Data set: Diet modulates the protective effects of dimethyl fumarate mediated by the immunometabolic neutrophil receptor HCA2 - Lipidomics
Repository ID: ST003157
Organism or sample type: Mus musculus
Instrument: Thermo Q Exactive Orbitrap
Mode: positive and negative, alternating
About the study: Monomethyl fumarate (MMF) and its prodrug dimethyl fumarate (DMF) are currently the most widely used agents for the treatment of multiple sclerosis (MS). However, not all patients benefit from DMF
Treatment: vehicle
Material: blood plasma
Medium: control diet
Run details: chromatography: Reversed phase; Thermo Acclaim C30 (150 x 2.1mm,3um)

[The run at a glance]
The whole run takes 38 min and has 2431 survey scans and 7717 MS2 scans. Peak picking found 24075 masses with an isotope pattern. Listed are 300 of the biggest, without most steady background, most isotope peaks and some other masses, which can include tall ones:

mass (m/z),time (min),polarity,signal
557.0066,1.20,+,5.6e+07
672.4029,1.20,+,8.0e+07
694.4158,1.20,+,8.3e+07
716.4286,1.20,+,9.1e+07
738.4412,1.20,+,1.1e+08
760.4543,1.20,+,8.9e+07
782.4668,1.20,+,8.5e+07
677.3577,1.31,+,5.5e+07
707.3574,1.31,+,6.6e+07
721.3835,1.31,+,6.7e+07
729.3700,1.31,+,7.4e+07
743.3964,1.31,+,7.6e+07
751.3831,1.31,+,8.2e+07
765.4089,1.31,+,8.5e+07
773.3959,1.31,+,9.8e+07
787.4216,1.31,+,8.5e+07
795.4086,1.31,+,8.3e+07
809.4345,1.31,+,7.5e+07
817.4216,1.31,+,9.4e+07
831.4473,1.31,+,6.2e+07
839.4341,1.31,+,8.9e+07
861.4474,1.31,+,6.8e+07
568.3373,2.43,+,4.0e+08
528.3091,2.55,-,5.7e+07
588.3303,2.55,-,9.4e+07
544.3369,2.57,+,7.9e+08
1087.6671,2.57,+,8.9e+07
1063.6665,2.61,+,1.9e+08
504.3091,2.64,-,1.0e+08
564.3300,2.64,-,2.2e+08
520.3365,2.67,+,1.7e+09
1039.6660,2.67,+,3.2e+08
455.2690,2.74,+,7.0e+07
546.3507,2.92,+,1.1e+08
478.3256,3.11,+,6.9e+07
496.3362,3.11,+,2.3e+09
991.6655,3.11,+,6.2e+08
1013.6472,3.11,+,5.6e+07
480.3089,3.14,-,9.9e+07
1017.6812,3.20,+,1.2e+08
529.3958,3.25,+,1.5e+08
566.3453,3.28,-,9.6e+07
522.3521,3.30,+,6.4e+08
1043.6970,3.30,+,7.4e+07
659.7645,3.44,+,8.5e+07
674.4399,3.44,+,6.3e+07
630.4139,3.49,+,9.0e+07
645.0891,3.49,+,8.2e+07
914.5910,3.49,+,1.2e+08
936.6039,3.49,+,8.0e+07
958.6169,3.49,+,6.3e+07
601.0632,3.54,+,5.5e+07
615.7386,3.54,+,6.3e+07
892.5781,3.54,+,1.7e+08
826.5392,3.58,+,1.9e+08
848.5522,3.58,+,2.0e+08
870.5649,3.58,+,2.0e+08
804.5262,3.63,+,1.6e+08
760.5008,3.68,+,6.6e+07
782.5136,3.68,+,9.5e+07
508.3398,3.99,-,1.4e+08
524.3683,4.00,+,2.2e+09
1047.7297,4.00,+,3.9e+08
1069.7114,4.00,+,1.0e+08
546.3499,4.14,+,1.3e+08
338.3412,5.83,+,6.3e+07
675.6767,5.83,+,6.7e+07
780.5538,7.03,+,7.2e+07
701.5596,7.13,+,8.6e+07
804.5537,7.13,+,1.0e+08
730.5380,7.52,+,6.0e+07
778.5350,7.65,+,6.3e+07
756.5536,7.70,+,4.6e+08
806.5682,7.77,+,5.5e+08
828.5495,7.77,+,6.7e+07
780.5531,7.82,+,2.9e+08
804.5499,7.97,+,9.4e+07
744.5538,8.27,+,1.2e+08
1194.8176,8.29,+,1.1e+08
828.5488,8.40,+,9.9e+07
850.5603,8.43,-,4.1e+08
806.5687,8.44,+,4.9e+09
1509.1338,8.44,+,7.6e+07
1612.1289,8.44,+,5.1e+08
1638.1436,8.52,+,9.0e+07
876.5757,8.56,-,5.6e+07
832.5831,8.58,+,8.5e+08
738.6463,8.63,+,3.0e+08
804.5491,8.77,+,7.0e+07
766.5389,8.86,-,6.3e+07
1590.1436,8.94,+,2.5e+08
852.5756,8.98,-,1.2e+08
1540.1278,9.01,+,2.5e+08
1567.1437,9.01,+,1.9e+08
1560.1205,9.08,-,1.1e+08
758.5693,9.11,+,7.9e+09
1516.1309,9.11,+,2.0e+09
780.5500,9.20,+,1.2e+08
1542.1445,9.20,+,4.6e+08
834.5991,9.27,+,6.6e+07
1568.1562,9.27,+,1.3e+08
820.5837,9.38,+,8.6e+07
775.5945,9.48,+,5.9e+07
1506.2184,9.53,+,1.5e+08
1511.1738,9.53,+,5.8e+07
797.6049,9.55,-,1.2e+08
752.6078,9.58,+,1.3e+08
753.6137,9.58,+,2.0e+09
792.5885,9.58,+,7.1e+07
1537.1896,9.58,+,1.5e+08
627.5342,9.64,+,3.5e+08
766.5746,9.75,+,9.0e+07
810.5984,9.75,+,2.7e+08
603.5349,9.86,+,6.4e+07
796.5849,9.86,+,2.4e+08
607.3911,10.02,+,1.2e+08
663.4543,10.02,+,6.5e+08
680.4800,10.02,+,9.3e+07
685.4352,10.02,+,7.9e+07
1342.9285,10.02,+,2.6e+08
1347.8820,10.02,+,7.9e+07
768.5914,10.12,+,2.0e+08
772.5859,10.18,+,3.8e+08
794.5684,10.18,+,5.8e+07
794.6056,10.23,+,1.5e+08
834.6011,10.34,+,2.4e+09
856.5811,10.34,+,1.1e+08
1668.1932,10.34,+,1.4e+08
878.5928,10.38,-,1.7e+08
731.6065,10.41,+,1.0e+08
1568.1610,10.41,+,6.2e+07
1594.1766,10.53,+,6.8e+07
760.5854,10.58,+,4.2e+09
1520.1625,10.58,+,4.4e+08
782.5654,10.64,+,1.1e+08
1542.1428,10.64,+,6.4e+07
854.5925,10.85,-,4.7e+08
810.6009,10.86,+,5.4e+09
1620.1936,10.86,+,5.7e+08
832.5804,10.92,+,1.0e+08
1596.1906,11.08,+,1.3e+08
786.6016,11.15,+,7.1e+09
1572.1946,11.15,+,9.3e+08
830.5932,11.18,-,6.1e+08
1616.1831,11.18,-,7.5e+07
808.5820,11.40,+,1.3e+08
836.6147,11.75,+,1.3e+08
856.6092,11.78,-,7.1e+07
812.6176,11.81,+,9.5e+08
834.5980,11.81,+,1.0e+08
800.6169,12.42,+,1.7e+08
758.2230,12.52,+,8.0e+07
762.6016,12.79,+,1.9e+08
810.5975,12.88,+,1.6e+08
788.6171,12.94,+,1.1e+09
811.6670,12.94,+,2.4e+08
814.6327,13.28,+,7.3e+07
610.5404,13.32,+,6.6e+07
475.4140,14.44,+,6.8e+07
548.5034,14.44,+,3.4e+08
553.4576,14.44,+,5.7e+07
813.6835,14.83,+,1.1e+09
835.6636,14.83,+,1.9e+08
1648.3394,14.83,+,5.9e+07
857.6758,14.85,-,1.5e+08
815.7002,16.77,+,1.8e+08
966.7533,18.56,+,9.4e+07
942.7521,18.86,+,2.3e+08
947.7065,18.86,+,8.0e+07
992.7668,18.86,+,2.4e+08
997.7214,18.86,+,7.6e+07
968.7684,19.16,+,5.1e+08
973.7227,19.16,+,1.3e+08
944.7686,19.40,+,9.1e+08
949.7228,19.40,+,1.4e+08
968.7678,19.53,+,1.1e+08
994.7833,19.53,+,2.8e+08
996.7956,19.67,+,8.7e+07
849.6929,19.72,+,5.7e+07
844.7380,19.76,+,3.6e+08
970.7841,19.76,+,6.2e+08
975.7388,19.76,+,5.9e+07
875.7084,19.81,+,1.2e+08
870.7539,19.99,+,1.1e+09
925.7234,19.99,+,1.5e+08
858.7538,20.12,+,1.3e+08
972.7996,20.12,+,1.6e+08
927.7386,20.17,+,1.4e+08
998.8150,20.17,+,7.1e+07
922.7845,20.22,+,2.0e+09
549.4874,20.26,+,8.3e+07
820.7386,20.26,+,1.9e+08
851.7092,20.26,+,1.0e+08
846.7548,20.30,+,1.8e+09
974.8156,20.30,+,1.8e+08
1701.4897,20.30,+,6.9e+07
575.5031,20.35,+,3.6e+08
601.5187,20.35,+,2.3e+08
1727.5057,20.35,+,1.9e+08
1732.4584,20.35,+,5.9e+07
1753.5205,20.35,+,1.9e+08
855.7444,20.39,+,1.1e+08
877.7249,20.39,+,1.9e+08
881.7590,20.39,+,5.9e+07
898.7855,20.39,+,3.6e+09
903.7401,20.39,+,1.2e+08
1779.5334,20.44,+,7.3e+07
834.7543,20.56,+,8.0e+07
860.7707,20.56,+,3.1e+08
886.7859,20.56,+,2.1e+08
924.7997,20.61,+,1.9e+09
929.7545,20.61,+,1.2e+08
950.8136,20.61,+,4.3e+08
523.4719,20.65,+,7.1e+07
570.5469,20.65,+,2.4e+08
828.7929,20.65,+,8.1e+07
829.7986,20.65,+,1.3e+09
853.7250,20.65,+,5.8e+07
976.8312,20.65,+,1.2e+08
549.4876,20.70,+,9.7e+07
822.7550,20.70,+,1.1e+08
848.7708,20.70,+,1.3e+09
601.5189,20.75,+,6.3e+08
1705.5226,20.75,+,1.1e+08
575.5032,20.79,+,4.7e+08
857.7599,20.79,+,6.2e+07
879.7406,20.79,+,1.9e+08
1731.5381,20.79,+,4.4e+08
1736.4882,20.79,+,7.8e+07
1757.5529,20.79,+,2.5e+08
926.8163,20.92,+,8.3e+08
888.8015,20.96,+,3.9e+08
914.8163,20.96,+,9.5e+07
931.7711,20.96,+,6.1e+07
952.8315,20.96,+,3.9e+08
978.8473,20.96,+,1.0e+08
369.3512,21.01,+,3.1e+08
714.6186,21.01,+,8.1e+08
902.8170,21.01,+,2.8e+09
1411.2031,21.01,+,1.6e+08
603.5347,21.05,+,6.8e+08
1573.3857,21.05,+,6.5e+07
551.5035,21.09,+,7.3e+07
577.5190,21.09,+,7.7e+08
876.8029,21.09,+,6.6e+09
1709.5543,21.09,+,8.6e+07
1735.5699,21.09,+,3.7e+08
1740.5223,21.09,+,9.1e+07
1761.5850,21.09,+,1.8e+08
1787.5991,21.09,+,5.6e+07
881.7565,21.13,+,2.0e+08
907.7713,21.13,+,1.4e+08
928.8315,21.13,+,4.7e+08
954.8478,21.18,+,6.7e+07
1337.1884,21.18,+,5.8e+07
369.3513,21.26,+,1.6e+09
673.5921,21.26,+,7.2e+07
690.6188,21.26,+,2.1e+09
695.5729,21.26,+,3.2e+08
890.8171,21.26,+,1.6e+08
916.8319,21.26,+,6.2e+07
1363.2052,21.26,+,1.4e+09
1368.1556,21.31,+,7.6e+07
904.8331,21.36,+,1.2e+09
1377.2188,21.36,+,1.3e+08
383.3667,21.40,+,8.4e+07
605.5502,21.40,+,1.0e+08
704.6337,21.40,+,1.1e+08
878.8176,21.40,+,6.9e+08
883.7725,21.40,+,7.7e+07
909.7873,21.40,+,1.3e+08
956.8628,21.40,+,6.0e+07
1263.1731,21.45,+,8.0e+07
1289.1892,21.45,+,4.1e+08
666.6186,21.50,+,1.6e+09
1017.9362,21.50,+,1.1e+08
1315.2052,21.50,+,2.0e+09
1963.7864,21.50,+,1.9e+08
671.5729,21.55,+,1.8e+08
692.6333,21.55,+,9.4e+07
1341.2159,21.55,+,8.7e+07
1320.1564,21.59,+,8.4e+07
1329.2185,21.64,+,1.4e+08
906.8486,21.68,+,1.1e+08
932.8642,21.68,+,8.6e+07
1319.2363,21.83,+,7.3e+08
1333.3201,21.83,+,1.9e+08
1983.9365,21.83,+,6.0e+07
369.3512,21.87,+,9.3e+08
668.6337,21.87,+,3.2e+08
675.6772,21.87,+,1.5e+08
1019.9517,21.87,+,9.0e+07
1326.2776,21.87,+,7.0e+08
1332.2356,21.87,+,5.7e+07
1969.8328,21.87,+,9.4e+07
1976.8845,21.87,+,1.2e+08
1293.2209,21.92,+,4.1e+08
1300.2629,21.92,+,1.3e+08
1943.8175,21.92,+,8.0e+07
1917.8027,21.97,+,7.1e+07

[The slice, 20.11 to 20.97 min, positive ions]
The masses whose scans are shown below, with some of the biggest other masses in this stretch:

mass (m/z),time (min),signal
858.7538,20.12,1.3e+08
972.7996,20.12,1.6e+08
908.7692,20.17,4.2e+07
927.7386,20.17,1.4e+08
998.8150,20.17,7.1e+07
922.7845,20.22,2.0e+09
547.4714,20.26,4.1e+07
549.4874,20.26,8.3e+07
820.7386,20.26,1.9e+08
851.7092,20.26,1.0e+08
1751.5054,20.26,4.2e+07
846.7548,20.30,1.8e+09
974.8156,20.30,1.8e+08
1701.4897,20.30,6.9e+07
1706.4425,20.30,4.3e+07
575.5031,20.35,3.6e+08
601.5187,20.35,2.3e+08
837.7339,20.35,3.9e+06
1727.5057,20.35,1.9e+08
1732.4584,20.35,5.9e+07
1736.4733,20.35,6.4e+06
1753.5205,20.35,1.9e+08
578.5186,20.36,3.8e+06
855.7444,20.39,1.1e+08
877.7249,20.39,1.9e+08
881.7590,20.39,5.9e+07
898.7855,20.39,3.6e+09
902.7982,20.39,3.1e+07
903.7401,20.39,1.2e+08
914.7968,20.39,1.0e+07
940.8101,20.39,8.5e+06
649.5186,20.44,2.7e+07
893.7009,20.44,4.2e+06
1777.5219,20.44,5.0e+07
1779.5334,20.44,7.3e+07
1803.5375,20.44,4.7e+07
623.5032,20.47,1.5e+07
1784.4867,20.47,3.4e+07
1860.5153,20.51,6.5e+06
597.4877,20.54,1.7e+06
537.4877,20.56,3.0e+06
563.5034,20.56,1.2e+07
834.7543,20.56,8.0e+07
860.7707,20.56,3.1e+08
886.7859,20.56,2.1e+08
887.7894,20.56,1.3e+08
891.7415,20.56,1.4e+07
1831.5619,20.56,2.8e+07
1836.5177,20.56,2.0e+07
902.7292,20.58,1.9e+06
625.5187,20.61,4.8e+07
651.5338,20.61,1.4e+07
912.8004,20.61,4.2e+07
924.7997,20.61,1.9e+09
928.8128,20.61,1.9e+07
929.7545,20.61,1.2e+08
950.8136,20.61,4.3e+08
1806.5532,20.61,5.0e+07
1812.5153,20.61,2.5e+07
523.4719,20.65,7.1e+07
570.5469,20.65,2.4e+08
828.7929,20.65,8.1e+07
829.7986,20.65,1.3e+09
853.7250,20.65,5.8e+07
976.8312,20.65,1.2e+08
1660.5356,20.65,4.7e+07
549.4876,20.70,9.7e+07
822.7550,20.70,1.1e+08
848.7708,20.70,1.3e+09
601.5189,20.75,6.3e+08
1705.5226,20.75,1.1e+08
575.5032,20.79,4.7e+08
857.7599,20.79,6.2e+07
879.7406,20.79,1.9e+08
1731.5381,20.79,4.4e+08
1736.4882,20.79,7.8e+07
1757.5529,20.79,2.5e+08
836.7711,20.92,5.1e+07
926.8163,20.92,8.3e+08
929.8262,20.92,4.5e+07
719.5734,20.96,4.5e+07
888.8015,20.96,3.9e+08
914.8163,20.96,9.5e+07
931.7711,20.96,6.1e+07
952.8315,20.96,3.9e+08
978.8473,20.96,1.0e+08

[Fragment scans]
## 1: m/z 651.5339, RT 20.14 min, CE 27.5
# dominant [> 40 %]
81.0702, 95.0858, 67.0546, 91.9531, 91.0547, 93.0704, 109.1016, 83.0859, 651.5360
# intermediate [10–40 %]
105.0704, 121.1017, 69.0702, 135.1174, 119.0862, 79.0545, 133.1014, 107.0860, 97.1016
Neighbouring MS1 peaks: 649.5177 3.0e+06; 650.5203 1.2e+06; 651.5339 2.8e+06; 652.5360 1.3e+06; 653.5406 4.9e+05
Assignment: Best ion formula, uncertain: C43H71O4+.
Assigned peaks: 67.0546: C5H7+; 69.0702: C5H9+; 79.0545: C6H7+; 81.0702: C6H9+; 83.0859: C6H11+; 91.0547: C7H7+; 93.0704: C7H9+; 95.0858: C7H11+; 97.1016: C7H13+; 105.0704: C8H9+; 107.0860: C8H11+; 109.1016: C8H13+; 119.0862: C9H11+; 121.1017: C9H13+; 133.1014: C10H13+; 135.1174: C10H15+; 651.5360: C43H71O4+ (precursor)

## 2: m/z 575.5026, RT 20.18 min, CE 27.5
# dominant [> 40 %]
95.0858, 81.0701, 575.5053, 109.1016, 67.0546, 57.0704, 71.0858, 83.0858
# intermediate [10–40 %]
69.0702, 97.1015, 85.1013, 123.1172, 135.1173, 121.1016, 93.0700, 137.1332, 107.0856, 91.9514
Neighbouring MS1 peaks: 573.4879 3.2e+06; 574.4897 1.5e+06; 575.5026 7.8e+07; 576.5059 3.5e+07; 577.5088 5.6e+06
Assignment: Composition C37H67O4+; not identified further. Class: Glycerolipids.
Assigned peaks: 57.0704: C4H9+; 67.0546: C5H7+; 69.0702: C5H9+; 71.0858: C5H11+; 81.0701: C6H9+; 83.0858: C6H11+; 85.1013: C6H13+; 93.0700: C7H9+; 95.0858: C7H11+; 97.1015: C7H13+; 107.0856: C8H11+; 109.1016: C8H13+; 121.1016: C9H13+; 123.1172: C9H15+; 135.1173: C10H15+; 137.1332: C10H17+; 575.5053: C37H67O4+ (precursor)

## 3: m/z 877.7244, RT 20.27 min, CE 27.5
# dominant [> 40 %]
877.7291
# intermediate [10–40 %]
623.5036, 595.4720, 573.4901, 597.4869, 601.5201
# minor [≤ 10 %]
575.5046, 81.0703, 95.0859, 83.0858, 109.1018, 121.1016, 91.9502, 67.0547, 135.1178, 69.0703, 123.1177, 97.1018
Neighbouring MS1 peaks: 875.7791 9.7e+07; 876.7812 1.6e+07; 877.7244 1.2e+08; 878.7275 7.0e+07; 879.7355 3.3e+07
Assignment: C55H98NaO6+; most likely C55H98O6 as [M+Na]+. No structure assigned. Class: Glycerolipids.
Assigned peaks: 67.0547: C5H7+; 69.0703: C5H9+; 81.0703: C6H9+; 83.0858: C6H11+; 95.0859: C7H11+; 97.1018: C7H13+; 109.1018: C8H13+; 121.1016: C9H13+; 123.1177: C9H15+; 135.1178: C10H15+; 877.7291: C55H98NaO6+ (precursor)

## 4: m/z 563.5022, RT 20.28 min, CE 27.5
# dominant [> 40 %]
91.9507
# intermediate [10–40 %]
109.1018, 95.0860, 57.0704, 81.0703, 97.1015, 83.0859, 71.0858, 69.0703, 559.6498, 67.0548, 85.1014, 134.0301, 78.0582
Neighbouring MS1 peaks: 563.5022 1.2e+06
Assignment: Best ion formula, uncertain: C36H67O4+.
Assigned peaks: 57.0704: C4H9+; 67.0548: C5H7+; 69.0703: C5H9+; 71.0858: C5H11+; 81.0703: C6H9+; 83.0859: C6H11+; 85.1014: C6H13+; 95.0860: C7H11+; 97.1015: C7H13+; 109.1018: C8H13+

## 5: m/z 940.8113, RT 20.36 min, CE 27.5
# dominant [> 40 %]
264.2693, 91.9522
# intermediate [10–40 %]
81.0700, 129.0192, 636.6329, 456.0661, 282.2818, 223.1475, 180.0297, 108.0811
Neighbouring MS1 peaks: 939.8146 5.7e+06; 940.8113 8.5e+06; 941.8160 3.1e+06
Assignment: Small ions: 108.0811 C7H10N+, 81.0700 C6H9+.

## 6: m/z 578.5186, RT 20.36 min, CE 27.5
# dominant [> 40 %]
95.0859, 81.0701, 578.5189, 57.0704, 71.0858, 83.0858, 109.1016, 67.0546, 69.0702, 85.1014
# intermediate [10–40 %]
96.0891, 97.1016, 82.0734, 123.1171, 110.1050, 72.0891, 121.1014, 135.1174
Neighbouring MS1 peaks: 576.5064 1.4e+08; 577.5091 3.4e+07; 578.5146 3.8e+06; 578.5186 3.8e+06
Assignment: Best ion formula, uncertain: C37H69O4+.

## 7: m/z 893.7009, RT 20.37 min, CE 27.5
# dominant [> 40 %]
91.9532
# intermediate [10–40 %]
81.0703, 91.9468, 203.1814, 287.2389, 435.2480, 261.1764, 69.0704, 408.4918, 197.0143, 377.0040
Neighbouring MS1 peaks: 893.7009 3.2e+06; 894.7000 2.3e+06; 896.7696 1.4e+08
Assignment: Comes out with scan 3, and the two masses fit one molecule, C55H98O6, as [M+Na]+ there and [M+K]+ here. So this ion is probably C55H98KO6+.

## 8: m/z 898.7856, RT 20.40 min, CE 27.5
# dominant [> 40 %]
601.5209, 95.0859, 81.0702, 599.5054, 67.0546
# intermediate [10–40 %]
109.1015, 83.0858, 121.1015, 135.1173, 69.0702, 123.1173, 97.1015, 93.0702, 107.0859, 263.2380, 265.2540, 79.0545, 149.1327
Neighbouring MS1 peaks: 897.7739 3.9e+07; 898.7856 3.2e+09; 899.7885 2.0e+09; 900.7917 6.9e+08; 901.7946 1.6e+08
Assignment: [M+NH4]+ of TG 54:5, C57H100O6 (rule-based lipid annotation).
Assigned peaks: 67.0546: C5H7+; 69.0702: C5H9+; 79.0545: C6H7+; 81.0702: C6H9+; 83.0858: C6H11+; 93.0702: C7H9+; 95.0859: C7H11+; 97.1015: C7H13+; 107.0859: C8H11+; 109.1015: C8H13+; 121.1015: C9H13+; 123.1173: C9H15+; 135.1173: C10H15+; 149.1327: C11H17+; 263.2380: C18H31O+; 265.2540: C18H33O+; 599.5054: C39H67O4+; 601.5209: C39H69O4+

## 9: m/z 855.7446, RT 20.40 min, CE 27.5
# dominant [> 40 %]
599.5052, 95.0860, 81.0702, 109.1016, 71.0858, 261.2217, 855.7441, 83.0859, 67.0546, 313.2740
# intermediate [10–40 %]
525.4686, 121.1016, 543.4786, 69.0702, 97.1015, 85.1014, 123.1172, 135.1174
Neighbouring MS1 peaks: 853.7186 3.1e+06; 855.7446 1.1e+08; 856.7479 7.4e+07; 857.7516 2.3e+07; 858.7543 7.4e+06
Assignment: Comes out with scan 3, and together they fit one molecule, C55H98O6, as [M+Na]+ there and [M+H]+ here. So this ion is probably C55H99O6+.
Assigned peaks: 67.0546: C5H7+; 69.0702: C5H9+; 71.0858: C5H11+; 81.0702: C6H9+; 83.0859: C6H11+; 85.1014: C6H13+; 95.0860: C7H11+; 97.1015: C7H13+; 109.1016: C8H13+; 121.1016: C9H13+; 123.1172: C9H15+; 135.1174: C10H15+; 261.2217: C18H29O+; 313.2740: C19H37O3+; 525.4686: C36H61O2+; 543.4786: C36H63O3+; 599.5052: C39H67O4+; 855.7441: C55H99O6+ (precursor)

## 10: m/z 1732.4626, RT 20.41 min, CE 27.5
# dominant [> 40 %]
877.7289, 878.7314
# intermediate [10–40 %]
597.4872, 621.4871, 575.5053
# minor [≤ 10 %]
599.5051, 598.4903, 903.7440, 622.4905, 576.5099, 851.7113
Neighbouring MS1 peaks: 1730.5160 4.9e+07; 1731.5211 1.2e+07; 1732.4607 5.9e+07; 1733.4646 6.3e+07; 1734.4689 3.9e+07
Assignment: Elutes with scan 3, and together they fit one molecule, C55H98O6, as [M+Na]+ there and [2M+Na]+ here. So this ion is probably C110H196NaO12+.

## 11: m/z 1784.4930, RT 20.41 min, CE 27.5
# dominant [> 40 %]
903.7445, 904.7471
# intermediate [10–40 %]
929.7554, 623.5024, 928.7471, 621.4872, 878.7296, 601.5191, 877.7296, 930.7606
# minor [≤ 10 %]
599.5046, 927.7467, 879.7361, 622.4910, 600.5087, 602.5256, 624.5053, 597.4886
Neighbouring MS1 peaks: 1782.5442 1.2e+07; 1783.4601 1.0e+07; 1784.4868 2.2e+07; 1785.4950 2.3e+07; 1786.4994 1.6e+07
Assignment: Composition C114H200NaO12+; not identified further. This ion alone may not settle the call. Much of the strong signal is not assigned to this ion.

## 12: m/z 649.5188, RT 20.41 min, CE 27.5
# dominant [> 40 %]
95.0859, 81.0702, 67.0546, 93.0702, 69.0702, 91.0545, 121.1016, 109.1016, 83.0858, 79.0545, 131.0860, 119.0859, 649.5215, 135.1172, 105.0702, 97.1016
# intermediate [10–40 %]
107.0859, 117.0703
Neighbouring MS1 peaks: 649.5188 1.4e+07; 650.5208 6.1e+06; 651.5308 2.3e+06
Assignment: C43H69O4+; most likely C43H70O5 as [M+H-H2O]+. No structure assigned. Class: Glycerolipids.
Assigned peaks: 67.0546: C5H7+; 69.0702: C5H9+; 79.0545: C6H7+; 81.0702: C6H9+; 83.0858: C6H11+; 91.0545: C7H7+; 93.0702: C7H9+; 95.0859: C7H11+; 97.1016: C7H13+; 105.0702: C8H9+; 107.0859: C8H11+; 109.1016: C8H13+; 117.0703: C9H9+; 119.0859: C9H11+; 121.1016: C9H13+; 131.0860: C10H11+; 135.1172: C10H15+; 649.5215: C43H69O4+ (precursor)

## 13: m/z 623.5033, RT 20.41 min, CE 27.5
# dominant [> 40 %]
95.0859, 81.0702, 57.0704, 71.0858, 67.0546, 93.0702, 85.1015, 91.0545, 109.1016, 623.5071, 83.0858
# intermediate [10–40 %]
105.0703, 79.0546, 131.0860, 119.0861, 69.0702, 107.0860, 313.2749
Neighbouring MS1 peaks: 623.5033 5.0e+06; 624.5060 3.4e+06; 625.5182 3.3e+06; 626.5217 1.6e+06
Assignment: Elutes with scan 3, which has this ion among its fragments, so it may be a piece broken off in the ion source. Without that clue: Best ion formula, uncertain: C41H67O4+.
Assigned peaks: 57.0704: C4H9+; 67.0546: C5H7+; 69.0702: C5H9+; 71.0858: C5H11+; 79.0546: C6H7+; 81.0702: C6H9+; 83.0858: C6H11+; 85.1015: C6H13+; 91.0545: C7H7+; 93.0702: C7H9+; 95.0859: C7H11+; 105.0703: C8H9+; 107.0860: C8H11+; 109.1016: C8H13+; 119.0861: C9H11+; 131.0860: C10H11+; 313.2749: C19H37O3+; 623.5071: C41H67O4+ (precursor)

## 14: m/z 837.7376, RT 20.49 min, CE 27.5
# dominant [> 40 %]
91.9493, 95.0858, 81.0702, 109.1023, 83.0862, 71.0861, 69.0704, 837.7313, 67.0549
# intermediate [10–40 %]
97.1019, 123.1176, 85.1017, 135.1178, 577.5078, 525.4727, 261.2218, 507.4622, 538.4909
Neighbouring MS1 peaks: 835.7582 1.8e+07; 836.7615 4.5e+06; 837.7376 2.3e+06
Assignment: Small ions: 135.1178 C10H15+, 123.1176 C9H15+, 109.1023 C8H13+, 97.1019 C7H13+, 95.0858 C7H11+, 85.1017 C6H13+, 83.0862 C6H11+, 81.0702 C6H9+, 71.0861 C5H11+, 69.0704 C5H9+, 67.0549 C5H7+.

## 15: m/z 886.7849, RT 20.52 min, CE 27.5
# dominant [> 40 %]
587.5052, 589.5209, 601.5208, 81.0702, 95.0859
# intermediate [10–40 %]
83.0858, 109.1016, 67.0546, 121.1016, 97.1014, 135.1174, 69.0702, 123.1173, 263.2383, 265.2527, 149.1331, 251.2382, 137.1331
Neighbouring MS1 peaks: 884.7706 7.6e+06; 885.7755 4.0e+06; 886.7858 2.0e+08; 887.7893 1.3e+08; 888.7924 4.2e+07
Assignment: Level 3: TG 53:4 | C56H100O6 | [M+NH4]+.
Assigned peaks: 67.0546: C5H7+; 69.0702: C5H9+; 81.0702: C6H9+; 83.0858: C6H11+; 95.0859: C7H11+; 97.1014: C7H13+; 109.1016: C8H13+; 121.1016: C9H13+; 123.1173: C9H15+; 135.1174: C10H15+; 137.1331: C10H17+; 149.1331: C11H17+; 251.2382: C17H31O+; 263.2383: C18H31O+; 265.2527: C18H33O+; 587.5052: C38H67O4+; 589.5209: C38H69O4+; 601.5208: C39H69O4+

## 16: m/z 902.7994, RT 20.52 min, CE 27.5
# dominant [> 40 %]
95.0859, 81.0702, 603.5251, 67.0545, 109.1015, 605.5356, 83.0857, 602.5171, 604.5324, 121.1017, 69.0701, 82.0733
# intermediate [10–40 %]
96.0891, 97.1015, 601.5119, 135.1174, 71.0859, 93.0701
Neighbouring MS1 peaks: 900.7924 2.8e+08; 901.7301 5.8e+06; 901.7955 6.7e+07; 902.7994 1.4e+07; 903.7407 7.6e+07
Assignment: Small ions: 135.1174 C10H15+, 121.1017 C9H13+, 109.1015 C8H13+, 97.1015 C7H13+, 95.0859 C7H11+, 93.0701 C7H9+, 83.0857 C6H11+, 81.0702 C6H9+, 71.0859 C5H11+, 69.0701 C5H9+, 67.0545 C5H7+.

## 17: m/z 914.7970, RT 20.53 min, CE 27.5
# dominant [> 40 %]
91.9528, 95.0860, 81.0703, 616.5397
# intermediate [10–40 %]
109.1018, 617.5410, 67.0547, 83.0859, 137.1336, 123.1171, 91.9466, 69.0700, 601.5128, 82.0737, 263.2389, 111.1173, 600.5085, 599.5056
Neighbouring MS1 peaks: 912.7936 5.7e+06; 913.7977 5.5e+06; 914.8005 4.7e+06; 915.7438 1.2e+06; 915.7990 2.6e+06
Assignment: Best ion formula, uncertain: C58H106NO6+. The selected precursor is its M+2 isotope peak.

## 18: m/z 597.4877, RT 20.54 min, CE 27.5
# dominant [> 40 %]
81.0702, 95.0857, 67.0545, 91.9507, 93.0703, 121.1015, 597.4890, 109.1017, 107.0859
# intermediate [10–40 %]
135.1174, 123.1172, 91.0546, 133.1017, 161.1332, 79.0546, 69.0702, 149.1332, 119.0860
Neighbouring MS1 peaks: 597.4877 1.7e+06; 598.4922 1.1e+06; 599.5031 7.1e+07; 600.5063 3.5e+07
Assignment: Small ions: 161.1332 C12H17+, 149.1332 C11H17+, 135.1174 C10H15+, 133.1017 C10H13+, 123.1172 C9H15+, 121.1015 C9H13+, 119.0860 C9H11+, 109.1017 C8H13+, 107.0859 C8H11+, 95.0857 C7H11+, 93.0703 C7H9+, 91.0546 C7H7+, 81.0702 C6H9+, 79.0546 C6H7+, 69.0702 C5H9+, 67.0545 C5H7+. Commonly read as 91.0546 (benzyl or tropylium), though other structures fit.

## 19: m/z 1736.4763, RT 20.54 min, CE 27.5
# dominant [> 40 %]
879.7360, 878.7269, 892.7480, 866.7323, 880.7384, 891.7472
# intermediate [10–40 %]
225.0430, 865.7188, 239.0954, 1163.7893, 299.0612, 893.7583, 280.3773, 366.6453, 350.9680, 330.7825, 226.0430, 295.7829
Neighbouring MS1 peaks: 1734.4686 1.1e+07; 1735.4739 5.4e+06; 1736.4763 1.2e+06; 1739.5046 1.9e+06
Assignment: Best ion formula, uncertain: C110H200NaO12+. This ion alone may not settle the call. Much of the strong signal is not assigned to this ion.

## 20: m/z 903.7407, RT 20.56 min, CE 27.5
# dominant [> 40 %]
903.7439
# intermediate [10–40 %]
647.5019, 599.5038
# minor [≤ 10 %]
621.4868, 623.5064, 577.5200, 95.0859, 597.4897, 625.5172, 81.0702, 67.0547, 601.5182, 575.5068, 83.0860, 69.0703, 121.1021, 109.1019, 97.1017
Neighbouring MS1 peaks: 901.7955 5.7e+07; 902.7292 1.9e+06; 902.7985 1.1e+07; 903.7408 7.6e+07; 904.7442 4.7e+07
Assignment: Comes out with scan 8, and the two masses fit one molecule, C57H100O6, as [M+NH4]+ there and [M+Na]+ here. The ion is then C57H100NaO6+.
Assigned peaks: 67.0547: C5H7+; 69.0703: C5H9+; 81.0702: C6H9+; 83.0860: C6H11+; 95.0859: C7H11+; 97.1017: C7H13+; 109.1019: C8H13+; 121.1021: C9H13+; 647.5019: C41H68NaO4+; 903.7439: C57H100NaO6+ (precursor)

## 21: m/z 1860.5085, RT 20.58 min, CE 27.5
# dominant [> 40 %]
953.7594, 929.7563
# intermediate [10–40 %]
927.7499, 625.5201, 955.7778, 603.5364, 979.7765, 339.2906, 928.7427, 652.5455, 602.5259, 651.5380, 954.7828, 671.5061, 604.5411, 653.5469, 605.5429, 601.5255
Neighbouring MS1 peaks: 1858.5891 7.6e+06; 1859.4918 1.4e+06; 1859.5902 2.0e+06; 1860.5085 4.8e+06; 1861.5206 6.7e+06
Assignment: Best ion formula, uncertain: C120H204NaO12+. This ion alone may not settle the call. Much of the strong signal is not assigned to this ion.

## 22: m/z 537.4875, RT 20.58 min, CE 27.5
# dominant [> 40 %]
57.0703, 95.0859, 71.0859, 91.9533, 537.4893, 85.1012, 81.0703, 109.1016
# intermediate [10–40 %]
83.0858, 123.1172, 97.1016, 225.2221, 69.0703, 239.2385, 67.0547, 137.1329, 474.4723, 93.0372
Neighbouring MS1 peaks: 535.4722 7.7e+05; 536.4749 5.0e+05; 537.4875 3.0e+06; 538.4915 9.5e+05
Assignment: Best ion formula, uncertain: C34H65O4+.
Assigned peaks: 57.0703: C4H9+; 67.0547: C5H7+; 69.0703: C5H9+; 71.0859: C5H11+; 81.0703: C6H9+; 83.0858: C6H11+; 85.1012: C6H13+; 95.0859: C7H11+; 97.1016: C7H13+; 109.1016: C8H13+; 123.1172: C9H15+; 137.1329: C10H17+; 225.2221: C15H29O+; 239.2385: C16H31O+; 537.4893: C34H65O4+ (precursor)

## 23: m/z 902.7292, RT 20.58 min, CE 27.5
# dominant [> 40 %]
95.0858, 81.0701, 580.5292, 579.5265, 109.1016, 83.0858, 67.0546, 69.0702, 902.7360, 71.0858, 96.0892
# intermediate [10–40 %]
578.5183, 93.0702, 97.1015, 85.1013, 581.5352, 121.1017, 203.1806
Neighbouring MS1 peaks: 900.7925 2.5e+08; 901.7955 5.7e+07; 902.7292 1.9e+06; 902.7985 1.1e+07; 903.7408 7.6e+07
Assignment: Small ions: 121.1017 C9H13+, 109.1016 C8H13+, 97.1015 C7H13+, 95.0858 C7H11+, 93.0702 C7H9+, 85.1013 C6H13+, 83.0858 C6H11+, 81.0701 C6H9+, 71.0858 C5H11+, 69.0702 C5H9+, 67.0546 C5H7+. The spectrum may be mixed.

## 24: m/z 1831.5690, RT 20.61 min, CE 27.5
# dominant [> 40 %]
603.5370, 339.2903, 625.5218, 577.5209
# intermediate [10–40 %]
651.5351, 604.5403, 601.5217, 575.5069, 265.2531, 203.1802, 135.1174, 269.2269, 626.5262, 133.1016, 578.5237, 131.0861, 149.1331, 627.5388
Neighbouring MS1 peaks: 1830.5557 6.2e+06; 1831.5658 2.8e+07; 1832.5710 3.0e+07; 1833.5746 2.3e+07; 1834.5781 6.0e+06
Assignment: Composition C118H208NO12+; not identified further. This ion alone may not settle the call. Much of the strong signal is not assigned to this ion.

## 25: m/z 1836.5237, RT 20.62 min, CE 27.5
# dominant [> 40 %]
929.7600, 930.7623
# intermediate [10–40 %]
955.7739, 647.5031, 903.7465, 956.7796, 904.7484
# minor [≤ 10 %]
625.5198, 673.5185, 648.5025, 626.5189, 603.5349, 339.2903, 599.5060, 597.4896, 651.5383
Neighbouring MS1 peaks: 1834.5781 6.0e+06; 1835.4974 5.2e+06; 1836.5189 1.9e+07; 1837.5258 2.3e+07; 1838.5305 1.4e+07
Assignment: Best ion formula, uncertain: C118H204NaO12+. This ion alone may not settle the call. Much of the strong signal is not assigned to this ion.

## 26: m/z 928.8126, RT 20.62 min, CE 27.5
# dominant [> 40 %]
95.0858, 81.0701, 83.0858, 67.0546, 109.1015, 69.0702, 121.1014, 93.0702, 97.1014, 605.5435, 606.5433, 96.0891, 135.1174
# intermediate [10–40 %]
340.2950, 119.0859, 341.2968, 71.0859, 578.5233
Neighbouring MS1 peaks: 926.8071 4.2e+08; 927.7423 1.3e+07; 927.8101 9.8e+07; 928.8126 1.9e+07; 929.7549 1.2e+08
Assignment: Best ion formula, uncertain: C59H108NO6+. The selected precursor is its M+2 isotope peak.

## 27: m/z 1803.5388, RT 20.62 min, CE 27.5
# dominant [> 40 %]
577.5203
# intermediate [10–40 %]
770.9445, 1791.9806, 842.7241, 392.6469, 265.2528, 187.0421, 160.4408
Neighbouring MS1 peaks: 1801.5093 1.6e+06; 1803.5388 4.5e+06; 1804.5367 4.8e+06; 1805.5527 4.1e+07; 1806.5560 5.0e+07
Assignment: Best ion formula, uncertain: C116H204NO12+. This ion alone may not settle the call. Much of the strong signal is not assigned to this ion.

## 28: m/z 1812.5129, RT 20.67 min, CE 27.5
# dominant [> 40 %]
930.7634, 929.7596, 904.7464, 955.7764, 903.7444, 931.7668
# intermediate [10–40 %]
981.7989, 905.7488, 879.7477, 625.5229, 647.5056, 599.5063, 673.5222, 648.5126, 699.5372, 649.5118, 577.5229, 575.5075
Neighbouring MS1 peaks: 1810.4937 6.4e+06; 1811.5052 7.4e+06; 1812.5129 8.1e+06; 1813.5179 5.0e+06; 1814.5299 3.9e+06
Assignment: Best ion formula, uncertain: C116H204NaO12+. This ion alone may not settle the call. Much of the strong signal is not assigned to this ion.

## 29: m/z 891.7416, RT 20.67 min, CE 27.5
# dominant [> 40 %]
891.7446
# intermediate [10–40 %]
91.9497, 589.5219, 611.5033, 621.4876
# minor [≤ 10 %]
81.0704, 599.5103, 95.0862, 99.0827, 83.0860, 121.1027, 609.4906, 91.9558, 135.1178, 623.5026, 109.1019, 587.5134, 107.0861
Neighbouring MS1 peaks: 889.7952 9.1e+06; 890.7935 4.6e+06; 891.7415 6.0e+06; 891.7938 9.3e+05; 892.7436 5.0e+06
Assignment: Appears at about the same time as scan 15, and together they fit one molecule, C56H100O6, as [M+NH4]+ there and [M+Na]+ here. That would make the ion C56H100NaO6+.
Assigned peaks: 81.0704: C6H9+; 83.0860: C6H11+; 95.0862: C7H11+; 107.0861: C8H11+; 109.1019: C8H13+; 121.1027: C9H13+; 135.1178: C10H15+; 587.5134: C40H68NaO+; 599.5103: C39H67O4+; 621.4876: C39H66NaO4+; 891.7446: C56H100NaO6+ (precursor)

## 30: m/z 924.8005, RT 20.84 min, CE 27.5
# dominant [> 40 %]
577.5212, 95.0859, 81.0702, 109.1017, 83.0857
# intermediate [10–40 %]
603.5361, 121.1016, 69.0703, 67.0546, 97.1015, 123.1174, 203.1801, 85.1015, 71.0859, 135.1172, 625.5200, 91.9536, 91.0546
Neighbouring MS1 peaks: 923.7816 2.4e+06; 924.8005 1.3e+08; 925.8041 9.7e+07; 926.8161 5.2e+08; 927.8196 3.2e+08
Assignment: Level 3: TG 56:6 | C59H102O6 | [M+NH4]+. Only the total of carbons and double bonds is known.
Assigned peaks: 67.0546: C5H7+; 69.0703: C5H9+; 71.0859: C5H11+; 81.0702: C6H9+; 83.0857: C6H11+; 85.1015: C6H13+; 91.0546: C7H7+; 95.0859: C7H11+; 97.1015: C7H13+; 109.1017: C8H13+; 121.1016: C9H13+; 123.1174: C9H15+; 135.1172: C10H15+; 203.1801: C15H23+; 577.5212: C37H69O4+; 603.5361: C39H71O4+; 625.5200: C41H69O4+

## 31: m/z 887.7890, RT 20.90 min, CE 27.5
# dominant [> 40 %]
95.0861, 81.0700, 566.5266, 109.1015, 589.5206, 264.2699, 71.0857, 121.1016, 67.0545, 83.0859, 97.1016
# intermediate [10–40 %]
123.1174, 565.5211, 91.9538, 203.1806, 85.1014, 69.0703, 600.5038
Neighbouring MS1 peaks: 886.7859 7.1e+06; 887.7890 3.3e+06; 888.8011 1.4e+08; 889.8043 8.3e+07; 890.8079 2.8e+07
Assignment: Composition C56H104NO6+; not identified further. Class: Glycerolipids. The selected precursor is its M+1 isotope peak.

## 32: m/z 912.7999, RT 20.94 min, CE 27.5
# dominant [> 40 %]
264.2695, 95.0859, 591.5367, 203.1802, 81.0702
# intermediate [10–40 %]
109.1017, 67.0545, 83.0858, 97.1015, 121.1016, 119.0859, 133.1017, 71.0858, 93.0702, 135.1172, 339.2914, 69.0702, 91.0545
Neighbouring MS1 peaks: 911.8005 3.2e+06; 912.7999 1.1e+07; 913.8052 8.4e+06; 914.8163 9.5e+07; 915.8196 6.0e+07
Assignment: Composition C58H106NO6+; not identified further. Class: Glycerolipids.
Assigned peaks: 67.0545: C5H7+; 69.0702: C5H9+; 71.0858: C5H11+; 81.0702: C6H9+; 83.0858: C6H11+; 91.0545: C7H7+; 93.0702: C7H9+; 95.0859: C7H11+; 97.1015: C7H13+; 109.1017: C8H13+; 119.0859: C9H11+; 121.1016: C9H13+; 133.1017: C10H13+; 135.1172: C10H15+; 203.1802: C15H23+; 264.2695: C18H34N+; 339.2914: C21H39O3+; 591.5367: C38H71O4+

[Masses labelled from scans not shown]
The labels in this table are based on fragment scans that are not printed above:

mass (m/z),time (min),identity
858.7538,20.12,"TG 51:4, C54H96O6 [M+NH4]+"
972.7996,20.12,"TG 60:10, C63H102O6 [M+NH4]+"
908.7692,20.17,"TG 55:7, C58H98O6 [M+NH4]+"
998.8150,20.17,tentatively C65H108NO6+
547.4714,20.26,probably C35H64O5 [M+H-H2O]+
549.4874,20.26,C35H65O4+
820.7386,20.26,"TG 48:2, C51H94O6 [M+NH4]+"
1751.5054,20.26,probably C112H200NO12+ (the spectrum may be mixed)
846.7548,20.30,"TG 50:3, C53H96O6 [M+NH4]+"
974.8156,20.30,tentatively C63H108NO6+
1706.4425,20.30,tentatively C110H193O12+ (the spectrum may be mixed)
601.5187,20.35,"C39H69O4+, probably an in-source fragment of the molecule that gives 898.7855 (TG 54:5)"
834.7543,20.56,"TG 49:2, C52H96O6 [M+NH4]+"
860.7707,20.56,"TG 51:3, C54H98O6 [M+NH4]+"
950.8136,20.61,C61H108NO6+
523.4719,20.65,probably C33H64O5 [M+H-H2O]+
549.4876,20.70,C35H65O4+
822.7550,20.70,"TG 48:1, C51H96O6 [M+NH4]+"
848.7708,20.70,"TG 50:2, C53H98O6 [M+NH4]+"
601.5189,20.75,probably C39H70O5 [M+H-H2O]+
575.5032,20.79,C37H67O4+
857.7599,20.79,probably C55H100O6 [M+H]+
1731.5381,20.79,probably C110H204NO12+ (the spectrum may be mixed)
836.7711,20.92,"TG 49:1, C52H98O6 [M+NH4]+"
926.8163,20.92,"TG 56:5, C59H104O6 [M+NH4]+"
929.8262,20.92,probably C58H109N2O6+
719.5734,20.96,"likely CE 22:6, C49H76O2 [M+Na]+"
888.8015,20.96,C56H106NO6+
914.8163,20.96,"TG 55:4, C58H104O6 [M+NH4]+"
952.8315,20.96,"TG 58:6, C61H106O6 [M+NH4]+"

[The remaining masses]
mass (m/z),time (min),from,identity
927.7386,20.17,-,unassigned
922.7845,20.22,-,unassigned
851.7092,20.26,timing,probably [M+Na]+ of the molecule that gives 846.7548 (TG 50:3)
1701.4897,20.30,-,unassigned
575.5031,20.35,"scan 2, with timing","C37H67O4+, probably an in-source fragment of the molecule that gives 877.7249 (C55H98O6)"
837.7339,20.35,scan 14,unassigned
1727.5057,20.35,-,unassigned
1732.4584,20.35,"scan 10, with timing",probably [2M+Na]+ of the molecule that gives 877.7249 (C55H98O6)
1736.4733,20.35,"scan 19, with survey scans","probably an isotope peak of 1732.4584, and not the ion that its scan alone suggests"
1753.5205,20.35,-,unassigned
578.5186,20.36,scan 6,perhaps an isotope peak of C37H69O4+
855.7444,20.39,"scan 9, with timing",probably [M+H]+ of the molecule that gives 877.7249 (C55H98O6)
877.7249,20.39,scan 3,probably C55H98O6 [M+Na]+
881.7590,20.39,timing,probably [M+H]+ of the molecule that gives 898.7855 (TG 54:5)
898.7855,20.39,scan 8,"TG 54:5, C57H100O6 [M+NH4]+"
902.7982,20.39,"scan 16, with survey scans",probably an isotope peak of 898.7855
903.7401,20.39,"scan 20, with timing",probably [M+Na]+ of the molecule that gives 898.7855 (TG 54:5)
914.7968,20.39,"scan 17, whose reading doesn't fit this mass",unassigned
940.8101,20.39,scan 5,unassigned
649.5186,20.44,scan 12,probably C43H70O5 [M+H-H2O]+
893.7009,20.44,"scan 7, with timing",probably [M+K]+ of the molecule that gives 877.7249 (C55H98O6)
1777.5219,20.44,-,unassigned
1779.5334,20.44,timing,probably [2M+NH4]+ of the molecule that gives 898.7855 (TG 54:5)
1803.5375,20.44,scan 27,tentatively C116H204NO12+ (the spectrum may be mixed)
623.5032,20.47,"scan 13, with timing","C41H67O4+, probably an in-source fragment of the molecule that gives 877.7249 (C55H98O6)"
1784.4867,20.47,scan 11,probably C114H200NaO12+ (the spectrum may be mixed)
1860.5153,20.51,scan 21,tentatively C120H204NaO12+ (the spectrum may be mixed)
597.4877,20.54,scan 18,unassigned
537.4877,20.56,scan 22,tentatively C34H65O4+
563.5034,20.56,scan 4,tentatively C36H67O4+
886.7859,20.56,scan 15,"TG 53:4, C56H100O6 [M+NH4]+"
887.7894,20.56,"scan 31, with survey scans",probably an isotope peak of 886.7859
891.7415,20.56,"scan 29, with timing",probably [M+Na]+ of the molecule that gives 886.7859 (TG 53:4)
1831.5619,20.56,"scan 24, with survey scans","probably an isotope peak of 1829.5513, and not the ion that its scan alone suggests"
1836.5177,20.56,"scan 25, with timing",probably [2M+Na]+ of the molecule that gives 924.7997 (TG 56:6)
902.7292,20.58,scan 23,unassigned
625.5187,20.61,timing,probably an in-source fragment of the molecule that gives 924.7997 (TG 56:6)
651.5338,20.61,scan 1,tentatively C43H71O4+
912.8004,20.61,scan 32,C58H106NO6+
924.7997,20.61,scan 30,"TG 56:6, C59H102O6 [M+NH4]+"
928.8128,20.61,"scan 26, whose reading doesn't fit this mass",unassigned
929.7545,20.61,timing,probably [M+Na]+ of the molecule that gives 924.7997 (TG 56:6)
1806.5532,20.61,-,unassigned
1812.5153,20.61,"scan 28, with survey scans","probably an isotope peak of 1811.5087, and not the ion that its scan alone suggests"
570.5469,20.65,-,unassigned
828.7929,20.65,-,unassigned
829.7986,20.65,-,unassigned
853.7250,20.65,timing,probably [M+Na]+ of the molecule that gives 848.7708 (TG 50:2)
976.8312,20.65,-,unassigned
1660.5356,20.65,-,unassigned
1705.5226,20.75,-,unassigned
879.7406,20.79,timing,probably [M+Na]+ of the molecule that gives 857.7599 (C55H100O6)
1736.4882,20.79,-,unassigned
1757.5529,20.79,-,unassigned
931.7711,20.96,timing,probably [M+Na]+ of the molecule that gives 926.8163 (TG 56:5)
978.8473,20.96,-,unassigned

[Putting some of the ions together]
- At 20.30 min, 2 masses probably come from one molecule, TG 50:3 (C53H96O6): 846.7548 [M+NH4]+ and 851.7092 [M+Na]+.
- At 20.39 min, 5 masses probably come from one molecule, TG 54:5 (C57H100O6): 898.7855 [M+NH4]+, 881.7590 [M+H]+, 903.7401 [M+Na]+, 1779.5334 [2M+NH4]+ and 601.5187 fragment.
- At 20.39 min, 6 masses probably come from one molecule, C55H98O6: 877.7249 [M+Na]+, 855.7444 [M+H]+, 893.7009 [M+K]+, 1732.4584 [2M+Na]+, 575.5031 fragment and 623.5032 fragment.
- At 20.56 min, 2 masses probably come from one molecule, TG 53:4 (C56H100O6): 886.7859 [M+NH4]+ and 891.7415 [M+Na]+.
- At 20.61 min, 4 masses probably come from one molecule, TG 56:6 (C59H102O6): 924.7997 [M+NH4]+, 929.7545 [M+Na]+, 1836.5177 [2M+Na]+ and 625.5187 fragment.
- At 20.70 min, 2 masses probably come from one molecule, TG 50:2 (C53H98O6): 848.7708 [M+NH4]+ and 853.7250 [M+Na]+.
- At 20.79 min, 2 masses probably come from one molecule, C55H100O6: 857.7599 [M+H]+ and 879.7406 [M+Na]+.
- At 20.92 min, 2 masses probably come from one molecule, TG 56:5 (C59H104O6): 926.8163 [M+NH4]+ and 931.7711 [M+Na]+.